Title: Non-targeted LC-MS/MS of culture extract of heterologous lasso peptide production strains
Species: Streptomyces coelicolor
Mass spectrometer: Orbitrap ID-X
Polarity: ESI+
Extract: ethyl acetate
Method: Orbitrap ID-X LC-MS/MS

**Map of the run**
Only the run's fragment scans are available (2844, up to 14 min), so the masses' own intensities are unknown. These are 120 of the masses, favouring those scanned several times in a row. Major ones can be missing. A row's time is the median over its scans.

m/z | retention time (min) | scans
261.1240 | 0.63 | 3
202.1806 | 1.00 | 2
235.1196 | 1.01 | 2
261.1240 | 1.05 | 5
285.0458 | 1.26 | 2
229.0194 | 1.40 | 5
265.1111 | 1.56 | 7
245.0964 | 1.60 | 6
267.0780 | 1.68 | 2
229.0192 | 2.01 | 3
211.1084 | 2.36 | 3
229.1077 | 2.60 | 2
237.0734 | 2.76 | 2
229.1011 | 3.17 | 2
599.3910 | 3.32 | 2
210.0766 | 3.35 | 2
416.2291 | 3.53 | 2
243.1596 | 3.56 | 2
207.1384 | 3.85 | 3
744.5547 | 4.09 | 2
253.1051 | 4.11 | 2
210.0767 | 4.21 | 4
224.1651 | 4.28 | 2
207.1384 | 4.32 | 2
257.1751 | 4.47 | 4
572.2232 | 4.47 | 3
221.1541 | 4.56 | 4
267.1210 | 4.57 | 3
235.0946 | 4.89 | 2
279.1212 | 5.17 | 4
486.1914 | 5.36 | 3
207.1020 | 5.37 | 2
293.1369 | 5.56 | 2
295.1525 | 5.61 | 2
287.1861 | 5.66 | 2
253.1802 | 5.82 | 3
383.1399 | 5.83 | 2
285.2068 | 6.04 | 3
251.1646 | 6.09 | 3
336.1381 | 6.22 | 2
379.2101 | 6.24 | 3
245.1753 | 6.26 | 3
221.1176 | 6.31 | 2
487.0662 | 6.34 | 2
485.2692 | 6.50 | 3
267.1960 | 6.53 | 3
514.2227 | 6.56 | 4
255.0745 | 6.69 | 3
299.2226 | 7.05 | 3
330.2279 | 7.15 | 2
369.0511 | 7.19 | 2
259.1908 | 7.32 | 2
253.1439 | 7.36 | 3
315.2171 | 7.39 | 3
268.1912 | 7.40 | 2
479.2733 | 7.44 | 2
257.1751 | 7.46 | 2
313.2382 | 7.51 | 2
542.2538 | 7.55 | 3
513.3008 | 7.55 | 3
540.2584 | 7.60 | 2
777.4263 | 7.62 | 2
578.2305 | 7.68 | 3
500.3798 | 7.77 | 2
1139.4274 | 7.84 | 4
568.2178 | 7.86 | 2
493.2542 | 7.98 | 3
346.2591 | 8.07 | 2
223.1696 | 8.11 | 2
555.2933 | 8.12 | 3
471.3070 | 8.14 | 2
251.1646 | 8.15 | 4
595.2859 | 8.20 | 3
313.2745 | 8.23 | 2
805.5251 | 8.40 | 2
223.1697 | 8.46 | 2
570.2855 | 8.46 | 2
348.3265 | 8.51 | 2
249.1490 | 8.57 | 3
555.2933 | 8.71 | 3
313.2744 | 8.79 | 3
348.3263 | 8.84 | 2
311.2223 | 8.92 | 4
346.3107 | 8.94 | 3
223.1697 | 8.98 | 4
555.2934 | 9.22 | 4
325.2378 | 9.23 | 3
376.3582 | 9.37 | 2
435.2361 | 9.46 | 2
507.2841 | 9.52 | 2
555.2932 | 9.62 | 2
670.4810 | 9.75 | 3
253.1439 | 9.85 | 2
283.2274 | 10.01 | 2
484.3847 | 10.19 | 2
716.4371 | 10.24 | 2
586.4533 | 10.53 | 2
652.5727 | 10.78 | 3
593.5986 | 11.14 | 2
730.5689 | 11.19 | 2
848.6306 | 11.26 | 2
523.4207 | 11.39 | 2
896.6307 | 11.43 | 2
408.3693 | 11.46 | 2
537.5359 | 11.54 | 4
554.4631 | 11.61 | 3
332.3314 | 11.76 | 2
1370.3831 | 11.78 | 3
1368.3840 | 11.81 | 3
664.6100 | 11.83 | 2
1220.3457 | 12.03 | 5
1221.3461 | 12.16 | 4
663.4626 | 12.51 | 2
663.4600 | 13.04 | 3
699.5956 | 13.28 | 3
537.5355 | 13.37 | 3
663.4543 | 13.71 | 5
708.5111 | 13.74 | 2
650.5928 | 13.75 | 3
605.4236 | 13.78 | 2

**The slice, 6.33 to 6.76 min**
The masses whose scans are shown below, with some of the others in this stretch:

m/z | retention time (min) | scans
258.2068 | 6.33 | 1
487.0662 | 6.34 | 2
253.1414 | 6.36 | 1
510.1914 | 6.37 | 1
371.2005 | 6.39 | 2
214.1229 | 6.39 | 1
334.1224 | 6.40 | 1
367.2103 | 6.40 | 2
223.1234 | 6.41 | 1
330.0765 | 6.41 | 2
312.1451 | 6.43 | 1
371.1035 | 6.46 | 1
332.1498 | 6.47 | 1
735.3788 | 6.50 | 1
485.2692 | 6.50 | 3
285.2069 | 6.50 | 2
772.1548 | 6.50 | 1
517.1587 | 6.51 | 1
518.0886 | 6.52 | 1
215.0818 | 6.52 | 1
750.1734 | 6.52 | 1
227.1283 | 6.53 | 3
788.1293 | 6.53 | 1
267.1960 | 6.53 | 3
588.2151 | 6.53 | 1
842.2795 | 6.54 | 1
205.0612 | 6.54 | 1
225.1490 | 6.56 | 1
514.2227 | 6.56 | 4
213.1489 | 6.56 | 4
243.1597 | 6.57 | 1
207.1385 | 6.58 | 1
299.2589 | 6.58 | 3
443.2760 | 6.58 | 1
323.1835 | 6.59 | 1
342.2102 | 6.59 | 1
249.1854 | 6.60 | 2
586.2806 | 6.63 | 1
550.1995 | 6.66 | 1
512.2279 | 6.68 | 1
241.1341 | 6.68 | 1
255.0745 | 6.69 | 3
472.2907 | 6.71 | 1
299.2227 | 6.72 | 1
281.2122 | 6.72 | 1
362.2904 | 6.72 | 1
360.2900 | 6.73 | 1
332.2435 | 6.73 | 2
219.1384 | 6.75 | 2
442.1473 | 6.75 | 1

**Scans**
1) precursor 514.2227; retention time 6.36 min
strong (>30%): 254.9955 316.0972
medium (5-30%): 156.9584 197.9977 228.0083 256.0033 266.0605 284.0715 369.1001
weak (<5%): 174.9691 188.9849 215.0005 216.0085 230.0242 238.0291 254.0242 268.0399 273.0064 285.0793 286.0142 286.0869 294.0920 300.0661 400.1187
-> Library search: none. Formula candidates: C23H36N3O8S+, score 0.19.

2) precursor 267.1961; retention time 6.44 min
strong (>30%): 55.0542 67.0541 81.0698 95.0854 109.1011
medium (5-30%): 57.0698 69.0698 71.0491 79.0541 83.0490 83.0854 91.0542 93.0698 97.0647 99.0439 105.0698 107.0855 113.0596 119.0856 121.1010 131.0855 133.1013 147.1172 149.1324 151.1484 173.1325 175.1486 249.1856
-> Ion formula C16H27O3+; adduct and structure open.
Fragment ions: 249.1856 = C16H25O2+ | 175.1486 = C13H19+ | 173.1325 = C13H17+ | 151.1484 = C11H19+ | 149.1324 = C11H17+ | 147.1172 = C11H15+ | 133.1013 = C10H13+ | 131.0855 = C10H11+ | 121.1010 = C9H13+ | 119.0856 = C9H11+ | 113.0596 = C6H9O2+ | 109.1011 = C8H13+ | 107.0855 = C8H11+ | 105.0698 = C8H9+ | 99.0439 = C5H7O2+ | 97.0647 = C6H9O+ | 95.0854 = C7H11+ | 93.0698 = C7H9+ | 91.0542 = C7H7+ | 83.0854 = C6H11+ | 83.0490 = C5H7O+ | 81.0698 = C6H9+ | 79.0541 = C6H7+ | 71.0491 = C4H7O+ | 69.0698 = C5H9+ | 67.0541 = C5H7+ | 57.0698 = C4H9+ | 55.0542 = C4H7+

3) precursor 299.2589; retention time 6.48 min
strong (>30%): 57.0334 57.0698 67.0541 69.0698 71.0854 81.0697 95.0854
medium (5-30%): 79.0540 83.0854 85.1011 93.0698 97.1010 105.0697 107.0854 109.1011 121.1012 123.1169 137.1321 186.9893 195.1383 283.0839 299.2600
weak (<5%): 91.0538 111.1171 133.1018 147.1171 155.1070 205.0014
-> Ion formula C18H35O3+; adduct and structure open. Class: Glycerolipids.
Fragment ions: 299.2600 = C18H35O3+ precursor | 155.1070 = C9H15O2+ | 137.1321 = C10H17+ | 123.1169 = C9H15+ | 121.1012 = C9H13+ | 109.1011 = C8H13+ | 107.0854 = C8H11+ | 105.0697 = C8H9+ | 97.1010 = C7H13+ | 95.0854 = C7H11+ | 93.0698 = C7H9+ | 85.1011 = C6H13+ | 83.0854 = C6H11+ | 81.0697 = C6H9+ | 79.0540 = C6H7+ | 71.0854 = C5H11+ | 69.0698 = C5H9+ | 67.0541 = C5H7+ | 57.0698 = C4H9+ | 57.0334 = C3H5O+

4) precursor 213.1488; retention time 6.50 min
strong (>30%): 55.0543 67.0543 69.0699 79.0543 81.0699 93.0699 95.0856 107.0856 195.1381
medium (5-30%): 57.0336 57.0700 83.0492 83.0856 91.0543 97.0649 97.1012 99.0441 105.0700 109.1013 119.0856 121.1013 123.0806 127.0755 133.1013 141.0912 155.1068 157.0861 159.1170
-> Ion formula C12H21O3+; adduct and structure open.
Fragment ions: 195.1381 = C12H19O2+ | 159.1170 = C12H15+ | 157.0861 = C8H13O3+ | 155.1068 = C9H15O2+ | 141.0912 = C8H13O2+ | 133.1013 = C10H13+ | 127.0755 = C7H11O2+ | 123.0806 = C8H11O+ | 121.1013 = C9H13+ | 119.0856 = C9H11+ | 109.1013 = C8H13+ | 107.0856 = C8H11+ | 105.0700 = C8H9+ | 99.0441 = C5H7O2+ | 97.1012 = C7H13+ | 97.0649 = C6H9O+ | 95.0856 = C7H11+ | 93.0699 = C7H9+ | 91.0543 = C7H7+ | 83.0856 = C6H11+ | 83.0492 = C5H7O+ | 81.0699 = C6H9+ | 79.0543 = C6H7+ | 69.0699 = C5H9+ | 67.0543 = C5H7+ | 57.0700 = C4H9+ | 57.0336 = C3H5O+ | 55.0543 = C4H7+

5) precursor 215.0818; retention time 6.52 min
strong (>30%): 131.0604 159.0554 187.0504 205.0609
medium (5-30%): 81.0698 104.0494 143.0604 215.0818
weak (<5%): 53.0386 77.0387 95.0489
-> Level 2: nalidixic acid | C12H12N2O3 | [M+H-H2O]+ | CCn1cc(C(=O)O)c(=O)c2ccc(C)nc21. (Organoheterocyclic compounds > Diazanaphthalenes).
Fragment ions: 215.0818 = C12H11N2O2+ precursor | 187.0504 = C10H7N2O2+ | 159.0554 = C9H7N2O+ | 143.0604 = C9H7N2+ | 131.0604 = C8H7N2+ | 104.0494 = C7H6N+ | 95.0489 = C6H7O+ | 77.0387 = C6H5+ | 53.0386 = C4H5+

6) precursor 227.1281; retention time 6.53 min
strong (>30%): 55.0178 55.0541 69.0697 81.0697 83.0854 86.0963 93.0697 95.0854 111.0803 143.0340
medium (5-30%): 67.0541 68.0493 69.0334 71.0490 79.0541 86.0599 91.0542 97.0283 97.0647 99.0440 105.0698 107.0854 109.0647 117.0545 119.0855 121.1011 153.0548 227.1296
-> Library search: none. No formula scored well. Precursor loses C5H8O4 to 95.0854, C6H10O4 to 81.0697. Small ions: 153.0548 C8H9O3+, 143.0340 C6H7O4+, 121.1011 C9H13+, 119.0855 C9H11+, 117.0545 C5H9O3+, 111.0803 C7H11O+, 109.0647 C7H9O+, 107.0854 C8H11+, 105.0698 C8H9+, 99.0440 C5H7O2+, 97.0647 C6H9O+, 97.0283 C5H5O2+, 95.0854 C7H11+, 93.0697 C7H9+, 91.0542 C7H7+, 86.0963 C5H12N+, 83.0854 C6H11+, 81.0697 C6H9+, 79.0541 C6H7+, 71.0490 C4H7O+, 69.0697 C5H9+, 69.0334 C4H5O+, 68.0493 C4H6N+, 67.0541 C5H7+, 55.0541 C4H7+, 55.0178 C3H3O+. Often a marker: 91.0542 (benzyl or tropylium), 86.0963 (leucine or isoleucine immonium); isomers are possible.

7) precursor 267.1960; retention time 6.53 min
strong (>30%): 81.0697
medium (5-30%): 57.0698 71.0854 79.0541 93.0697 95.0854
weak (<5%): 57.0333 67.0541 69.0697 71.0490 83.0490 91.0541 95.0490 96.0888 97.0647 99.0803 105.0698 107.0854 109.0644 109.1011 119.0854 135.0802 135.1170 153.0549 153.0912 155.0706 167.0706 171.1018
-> Ion formula C16H27O3+; adduct and structure open.
Fragment ions: 171.1018 = C9H15O3+ | 95.0854 = C7H11+ | 93.0697 = C7H9+ | 81.0697 = C6H9+ | 79.0541 = C6H7+ | 71.0854 = C5H11+ | 67.0541 = C5H7+ | 57.0698 = C4H9+

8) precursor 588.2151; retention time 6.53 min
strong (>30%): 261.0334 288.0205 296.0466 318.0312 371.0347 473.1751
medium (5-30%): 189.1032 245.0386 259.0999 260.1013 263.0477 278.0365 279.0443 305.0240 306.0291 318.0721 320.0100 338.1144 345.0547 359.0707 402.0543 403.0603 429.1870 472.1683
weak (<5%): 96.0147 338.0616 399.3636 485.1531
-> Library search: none. No formula scored well.

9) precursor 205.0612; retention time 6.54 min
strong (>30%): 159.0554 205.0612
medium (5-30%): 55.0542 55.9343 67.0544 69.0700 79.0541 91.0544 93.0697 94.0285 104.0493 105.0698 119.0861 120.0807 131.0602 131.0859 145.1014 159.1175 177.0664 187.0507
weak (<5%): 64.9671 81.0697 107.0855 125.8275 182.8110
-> Ion formula C10H9N2O3+; adduct and structure open.
Fragment ions: 205.0612 = C10H9N2O3+ precursor | 187.0507 = C10H7N2O2+ | 177.0664 = C9H9N2O2+ | 159.0554 = C9H7N2O+ | 131.0602 = C8H7N2+ | 105.0698 = C8H9+ | 104.0493 = C7H6N+ | 94.0285 = C5H4NO+ | 93.0697 = C7H9+ | 91.0544 = C7H7+ | 79.0541 = C6H7+

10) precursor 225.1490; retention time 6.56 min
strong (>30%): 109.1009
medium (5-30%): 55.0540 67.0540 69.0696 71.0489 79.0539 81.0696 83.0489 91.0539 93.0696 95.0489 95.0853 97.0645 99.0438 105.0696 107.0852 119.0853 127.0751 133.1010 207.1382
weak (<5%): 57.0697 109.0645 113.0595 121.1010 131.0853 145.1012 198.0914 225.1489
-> Ion formula C13H21O3+; adduct and structure open.
Fragment ions: 225.1489 = C13H21O3+ precursor | 207.1382 = C13H19O2+ | 133.1010 = C10H13+ | 127.0751 = C7H11O2+ | 119.0853 = C9H11+ | 109.1009 = C8H13+ | 107.0852 = C8H11+ | 105.0696 = C8H9+ | 99.0438 = C5H7O2+ | 97.0645 = C6H9O+ | 95.0853 = C7H11+ | 95.0489 = C6H7O+ | 93.0696 = C7H9+ | 91.0539 = C7H7+ | 83.0489 = C5H7O+ | 81.0696 = C6H9+ | 79.0539 = C6H7+ | 71.0489 = C4H7O+ | 69.0696 = C5H9+ | 67.0540 = C5H7+ | 55.0540 = C4H7+

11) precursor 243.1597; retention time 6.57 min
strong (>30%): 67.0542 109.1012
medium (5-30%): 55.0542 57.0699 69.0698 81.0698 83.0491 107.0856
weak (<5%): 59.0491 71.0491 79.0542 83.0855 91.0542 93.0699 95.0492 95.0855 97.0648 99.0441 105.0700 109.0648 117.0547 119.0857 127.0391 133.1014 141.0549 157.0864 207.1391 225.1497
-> Likely formula C13H22O4 ([M+H]+, ion C13H23O4+).
Fragment ions: 109.1012 = C8H13+ | 107.0856 = C8H11+ | 95.0855 = C7H11+ | 93.0699 = C7H9+ | 83.0855 = C6H11+ | 83.0491 = C5H7O+ | 81.0698 = C6H9+ | 69.0698 = C5H9+ | 67.0542 = C5H7+ | 57.0699 = C4H9+ | 55.0542 = C4H7+

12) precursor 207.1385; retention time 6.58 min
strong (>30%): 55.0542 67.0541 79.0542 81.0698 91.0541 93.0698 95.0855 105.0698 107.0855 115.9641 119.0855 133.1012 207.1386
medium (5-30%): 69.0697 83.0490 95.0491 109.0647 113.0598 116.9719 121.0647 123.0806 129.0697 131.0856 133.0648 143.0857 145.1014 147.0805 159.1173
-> Elutes with scan 11, and together they fit one molecule, C13H22O4, as [M+H]+ there and [M+H-2H2O]+ here. So this ion is probably C13H19O2+.
Fragment ions: 207.1386 = C13H19O2+ precursor | 159.1173 = C12H15+ | 147.0805 = C10H11O+ | 145.1014 = C11H13+ | 143.0857 = C11H11+ | 133.1012 = C10H13+ | 133.0648 = C9H9O+ | 131.0856 = C10H11+ | 129.0697 = C10H9+ | 123.0806 = C8H11O+ | 121.0647 = C8H9O+ | 119.0855 = C9H11+ | 113.0598 = C6H9O2+ | 109.0647 = C7H9O+ | 107.0855 = C8H11+ | 105.0698 = C8H9+ | 95.0855 = C7H11+ | 95.0491 = C6H7O+ | 93.0698 = C7H9+ | 91.0541 = C7H7+ | 83.0490 = C5H7O+ | 81.0698 = C6H9+ | 79.0542 = C6H7+ | 69.0697 = C5H9+ | 67.0541 = C5H7+ | 55.0542 = C4H7+

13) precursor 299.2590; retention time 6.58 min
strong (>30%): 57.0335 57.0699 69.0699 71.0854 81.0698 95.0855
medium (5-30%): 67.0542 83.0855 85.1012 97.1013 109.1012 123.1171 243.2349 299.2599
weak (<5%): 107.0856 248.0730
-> Ion formula C18H35O3+; adduct and structure open. Class: Glycerolipids.
Fragment ions: 299.2599 = C18H35O3+ precursor | 123.1171 = C9H15+ | 109.1012 = C8H13+ | 107.0856 = C8H11+ | 97.1013 = C7H13+ | 95.0855 = C7H11+ | 85.1012 = C6H13+ | 83.0855 = C6H11+ | 81.0698 = C6H9+ | 71.0854 = C5H11+ | 69.0699 = C5H9+ | 67.0542 = C5H7+ | 57.0699 = C4H9+ | 57.0335 = C3H5O+

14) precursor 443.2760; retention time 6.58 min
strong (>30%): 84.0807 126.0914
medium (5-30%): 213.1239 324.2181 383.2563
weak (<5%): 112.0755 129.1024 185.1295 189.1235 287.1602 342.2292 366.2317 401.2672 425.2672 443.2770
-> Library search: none. Formula candidates: C22H39N2O7+, score 0.69. If right, neutral C22H38N2O7, [M+H]+. Assuming C22H39N2O7+: fragments: 213.1239 C10H17N2O3+, 126.0914 C7H12NO+, 84.0807 C5H10N+.

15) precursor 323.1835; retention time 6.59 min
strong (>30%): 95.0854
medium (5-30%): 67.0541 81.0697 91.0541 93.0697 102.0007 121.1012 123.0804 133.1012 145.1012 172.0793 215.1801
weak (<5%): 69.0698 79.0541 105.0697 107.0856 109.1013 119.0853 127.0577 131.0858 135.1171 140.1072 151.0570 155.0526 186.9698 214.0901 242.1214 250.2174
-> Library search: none. No formula scored well. Small ions: 145.1012 C11H13+, 133.1012 C10H13+, 123.0804 C8H11O+, 121.1012 C9H13+, 95.0854 C7H11+, 93.0697 C7H9+, 91.0541 C7H7+, 81.0697 C6H9+, 67.0541 C5H7+.

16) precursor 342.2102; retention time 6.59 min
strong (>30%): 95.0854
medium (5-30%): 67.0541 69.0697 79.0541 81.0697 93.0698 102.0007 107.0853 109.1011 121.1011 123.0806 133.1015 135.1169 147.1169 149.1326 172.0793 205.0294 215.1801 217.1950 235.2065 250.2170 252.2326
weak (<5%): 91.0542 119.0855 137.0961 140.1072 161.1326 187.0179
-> Ion formula C18H32NO3S+; adduct and structure open.
Fragment ions: 252.2326 = C16H30NO+ | 250.2170 = C16H28NO+ | 235.2065 = C16H27O+ | 217.1950 = C16H25+ | 215.1801 = C16H23+ | 172.0793 = C8H14NOS+ | 149.1326 = C11H17+ | 147.1169 = C11H15+ | 137.0961 = C9H13O+ | 135.1169 = C10H15+ | 133.1015 = C10H13+ | 123.0806 = C8H11O+ | 121.1011 = C9H13+ | 109.1011 = C8H13+ | 107.0853 = C8H11+ | 102.0007 = C3H4NOS+ | 95.0854 = C7H11+ | 93.0698 = C7H9+ | 91.0542 = C7H7+ | 81.0697 = C6H9+ | 79.0541 = C6H7+ | 69.0697 = C5H9+ | 67.0541 = C5H7+

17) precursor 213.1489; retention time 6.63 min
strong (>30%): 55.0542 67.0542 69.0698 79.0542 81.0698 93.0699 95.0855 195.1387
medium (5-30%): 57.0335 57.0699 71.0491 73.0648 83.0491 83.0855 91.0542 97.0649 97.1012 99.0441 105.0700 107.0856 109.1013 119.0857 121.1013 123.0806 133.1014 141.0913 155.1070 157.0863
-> Ion formula C12H21O3+; adduct and structure open.
Fragment ions: 195.1387 = C12H19O2+ | 157.0863 = C8H13O3+ | 155.1070 = C9H15O2+ | 141.0913 = C8H13O2+ | 133.1014 = C10H13+ | 123.0806 = C8H11O+ | 121.1013 = C9H13+ | 119.0857 = C9H11+ | 109.1013 = C8H13+ | 107.0856 = C8H11+ | 105.0700 = C8H9+ | 99.0441 = C5H7O2+ | 97.1012 = C7H13+ | 97.0649 = C6H9O+ | 95.0855 = C7H11+ | 93.0699 = C7H9+ | 91.0542 = C7H7+ | 83.0855 = C6H11+ | 83.0491 = C5H7O+ | 81.0698 = C6H9+ | 79.0542 = C6H7+ | 73.0648 = C4H9O+ | 71.0491 = C4H7O+ | 69.0698 = C5H9+ | 67.0542 = C5H7+ | 57.0699 = C4H9+ | 57.0335 = C3H5O+ | 55.0542 = C4H7+

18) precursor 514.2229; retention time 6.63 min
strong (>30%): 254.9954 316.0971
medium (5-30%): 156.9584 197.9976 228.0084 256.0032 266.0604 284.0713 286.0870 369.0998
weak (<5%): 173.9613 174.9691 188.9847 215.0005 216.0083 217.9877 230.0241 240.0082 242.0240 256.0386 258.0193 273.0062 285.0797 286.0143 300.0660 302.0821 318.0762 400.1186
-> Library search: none. Formula candidates: C23H36N3O8S+, score 0.23.

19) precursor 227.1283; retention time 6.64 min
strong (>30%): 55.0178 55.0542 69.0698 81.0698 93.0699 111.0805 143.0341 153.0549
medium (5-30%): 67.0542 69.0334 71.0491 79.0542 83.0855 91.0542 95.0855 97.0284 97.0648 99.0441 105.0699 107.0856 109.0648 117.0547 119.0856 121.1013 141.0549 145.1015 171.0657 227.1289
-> Ion formula C12H19O4+; adduct and structure open.
Fragment ions: 227.1289 = C12H19O4+ precursor | 171.0657 = C8H11O4+ | 153.0549 = C8H9O3+ | 145.1015 = C11H13+ | 143.0341 = C6H7O4+ | 141.0549 = C7H9O3+ | 121.1013 = C9H13+ | 119.0856 = C9H11+ | 117.0547 = C5H9O3+ | 111.0805 = C7H11O+ | 109.0648 = C7H9O+ | 107.0856 = C8H11+ | 105.0699 = C8H9+ | 99.0441 = C5H7O2+ | 97.0648 = C6H9O+ | 97.0284 = C5H5O2+ | 95.0855 = C7H11+ | 93.0699 = C7H9+ | 91.0542 = C7H7+ | 83.0855 = C6H11+ | 81.0698 = C6H9+ | 79.0542 = C6H7+ | 71.0491 = C4H7O+ | 69.0698 = C5H9+ | 69.0334 = C4H5O+ | 67.0542 = C5H7+ | 55.0542 = C4H7+ | 55.0178 = C3H3O+

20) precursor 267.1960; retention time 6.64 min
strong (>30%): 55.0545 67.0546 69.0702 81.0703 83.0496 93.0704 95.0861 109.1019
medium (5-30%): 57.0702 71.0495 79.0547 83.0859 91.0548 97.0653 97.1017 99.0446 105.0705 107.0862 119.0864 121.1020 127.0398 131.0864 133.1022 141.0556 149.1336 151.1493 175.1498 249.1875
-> Ion formula C16H27O3+; adduct and structure open.
Fragment ions: 131.0864 = C10H11+ | 127.0398 = C6H7O3+ | 121.1020 = C9H13+ | 119.0864 = C9H11+ | 109.1019 = C8H13+ | 107.0862 = C8H11+ | 105.0705 = C8H9+ | 99.0446 = C5H7O2+ | 97.1017 = C7H13+ | 97.0653 = C6H9O+ | 95.0861 = C7H11+ | 93.0704 = C7H9+ | 91.0548 = C7H7+ | 83.0859 = C6H11+ | 83.0496 = C5H7O+ | 81.0703 = C6H9+ | 79.0547 = C6H7+ | 71.0495 = C4H7O+ | 69.0702 = C5H9+ | 67.0546 = C5H7+ | 57.0702 = C4H9+ | 55.0545 = C4H7+

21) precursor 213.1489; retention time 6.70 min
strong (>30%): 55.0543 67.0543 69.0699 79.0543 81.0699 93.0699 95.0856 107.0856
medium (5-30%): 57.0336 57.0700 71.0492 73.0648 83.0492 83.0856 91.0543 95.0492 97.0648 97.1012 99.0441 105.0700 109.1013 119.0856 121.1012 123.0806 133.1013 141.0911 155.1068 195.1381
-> Ion formula C12H21O3+; adduct and structure open.
Fragment ions: 195.1381 = C12H19O2+ | 155.1068 = C9H15O2+ | 141.0911 = C8H13O2+ | 133.1013 = C10H13+ | 123.0806 = C8H11O+ | 121.1012 = C9H13+ | 119.0856 = C9H11+ | 109.1013 = C8H13+ | 107.0856 = C8H11+ | 105.0700 = C8H9+ | 99.0441 = C5H7O2+ | 97.1012 = C7H13+ | 97.0648 = C6H9O+ | 95.0856 = C7H11+ | 95.0492 = C6H7O+ | 93.0699 = C7H9+ | 91.0543 = C7H7+ | 83.0856 = C6H11+ | 83.0492 = C5H7O+ | 81.0699 = C6H9+ | 79.0543 = C6H7+ | 73.0648 = C4H9O+ | 71.0492 = C4H7O+ | 69.0699 = C5H9+ | 67.0543 = C5H7+ | 57.0700 = C4H9+ | 57.0336 = C3H5O+ | 55.0543 = C4H7+

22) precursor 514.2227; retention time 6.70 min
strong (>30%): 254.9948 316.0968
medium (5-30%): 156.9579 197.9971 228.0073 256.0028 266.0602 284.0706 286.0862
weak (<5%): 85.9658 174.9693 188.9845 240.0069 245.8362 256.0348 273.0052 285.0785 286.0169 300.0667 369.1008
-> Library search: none. Formula candidates: C23H36N3O8S+, score 0.25.

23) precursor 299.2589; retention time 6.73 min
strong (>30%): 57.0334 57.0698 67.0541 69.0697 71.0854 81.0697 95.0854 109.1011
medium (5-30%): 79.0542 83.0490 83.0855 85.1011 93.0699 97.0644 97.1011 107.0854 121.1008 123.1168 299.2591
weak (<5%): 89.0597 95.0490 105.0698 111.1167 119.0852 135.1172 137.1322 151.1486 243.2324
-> Ion formula C18H35O3+; adduct and structure open. Class: Glycerolipids.
Fragment ions: 299.2591 = C18H35O3+ precursor | 243.2324 = C15H31O2+ | 151.1486 = C11H19+ | 137.1322 = C10H17+ | 123.1168 = C9H15+ | 121.1008 = C9H13+ | 111.1167 = C8H15+ | 109.1011 = C8H13+ | 107.0854 = C8H11+ | 105.0698 = C8H9+ | 97.1011 = C7H13+ | 97.0644 = C6H9O+ | 95.0854 = C7H11+ | 95.0490 = C6H7O+ | 93.0699 = C7H9+ | 85.1011 = C6H13+ | 83.0855 = C6H11+ | 83.0490 = C5H7O+ | 81.0697 = C6H9+ | 79.0542 = C6H7+ | 71.0854 = C5H11+ | 69.0697 = C5H9+ | 67.0541 = C5H7+ | 57.0698 = C4H9+ | 57.0334 = C3H5O+

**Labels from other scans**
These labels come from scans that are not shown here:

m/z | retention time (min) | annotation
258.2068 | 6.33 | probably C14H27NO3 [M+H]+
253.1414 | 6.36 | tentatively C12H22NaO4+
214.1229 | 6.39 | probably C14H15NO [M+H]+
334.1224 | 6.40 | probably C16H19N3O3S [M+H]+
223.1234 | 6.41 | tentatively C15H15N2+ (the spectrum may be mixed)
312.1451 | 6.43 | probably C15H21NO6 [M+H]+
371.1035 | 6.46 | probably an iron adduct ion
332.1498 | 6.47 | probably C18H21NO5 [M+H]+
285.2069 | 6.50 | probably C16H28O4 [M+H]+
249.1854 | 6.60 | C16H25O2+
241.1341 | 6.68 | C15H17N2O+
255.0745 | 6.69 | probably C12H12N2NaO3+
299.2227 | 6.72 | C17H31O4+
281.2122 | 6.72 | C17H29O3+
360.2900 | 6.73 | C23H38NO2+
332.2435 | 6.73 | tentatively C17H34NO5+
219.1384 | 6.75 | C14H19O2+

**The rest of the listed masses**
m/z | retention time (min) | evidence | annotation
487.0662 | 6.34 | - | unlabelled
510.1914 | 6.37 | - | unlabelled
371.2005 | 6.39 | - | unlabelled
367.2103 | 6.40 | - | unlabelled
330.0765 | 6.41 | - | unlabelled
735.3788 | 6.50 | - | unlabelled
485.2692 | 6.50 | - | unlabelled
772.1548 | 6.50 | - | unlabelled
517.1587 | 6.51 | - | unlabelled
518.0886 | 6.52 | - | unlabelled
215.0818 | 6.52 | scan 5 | putatively nalidixic acid, C12H12N2O3 [M+H-H2O]+
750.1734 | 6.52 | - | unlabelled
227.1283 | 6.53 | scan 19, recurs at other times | C12H19O4+ (perhaps background, or a peak's tail)
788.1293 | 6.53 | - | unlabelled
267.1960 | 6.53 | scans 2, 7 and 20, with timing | probably [M+H-H2O]+ of the molecule that gives 285.2069 (C16H28O4)
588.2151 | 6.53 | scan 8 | unlabelled
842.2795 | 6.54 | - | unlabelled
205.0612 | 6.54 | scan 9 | C10H9N2O3+
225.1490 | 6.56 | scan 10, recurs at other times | C13H21O3+ (perhaps background, or a peak's tail)
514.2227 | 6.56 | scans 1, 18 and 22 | unlabelled
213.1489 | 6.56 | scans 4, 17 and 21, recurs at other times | C12H21O3+ (perhaps background, or a peak's tail)
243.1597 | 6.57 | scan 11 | probably C13H22O4 [M+H]+
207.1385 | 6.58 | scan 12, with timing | probably [M+H-2H2O]+ of the molecule that gives 243.1597 (C13H22O4)
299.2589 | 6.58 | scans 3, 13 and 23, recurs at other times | C18H35O3+ (perhaps background, or a peak's tail)
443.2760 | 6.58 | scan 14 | unlabelled
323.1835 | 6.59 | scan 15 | unlabelled
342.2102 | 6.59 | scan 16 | C18H32NO3S+
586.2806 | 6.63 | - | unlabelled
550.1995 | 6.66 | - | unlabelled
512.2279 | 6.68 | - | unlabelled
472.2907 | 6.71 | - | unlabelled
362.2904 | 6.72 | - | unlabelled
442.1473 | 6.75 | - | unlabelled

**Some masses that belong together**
- At 6.50 min, 2 masses probably come from one molecule, C16H28O4: 285.2069 [M+H]+ and 267.1960 [M+H-H2O]+.
- At 6.57 min, 2 masses probably come from one molecule, C13H22O4: 243.1597 [M+H]+ and 207.1385 [M+H-2H2O]+.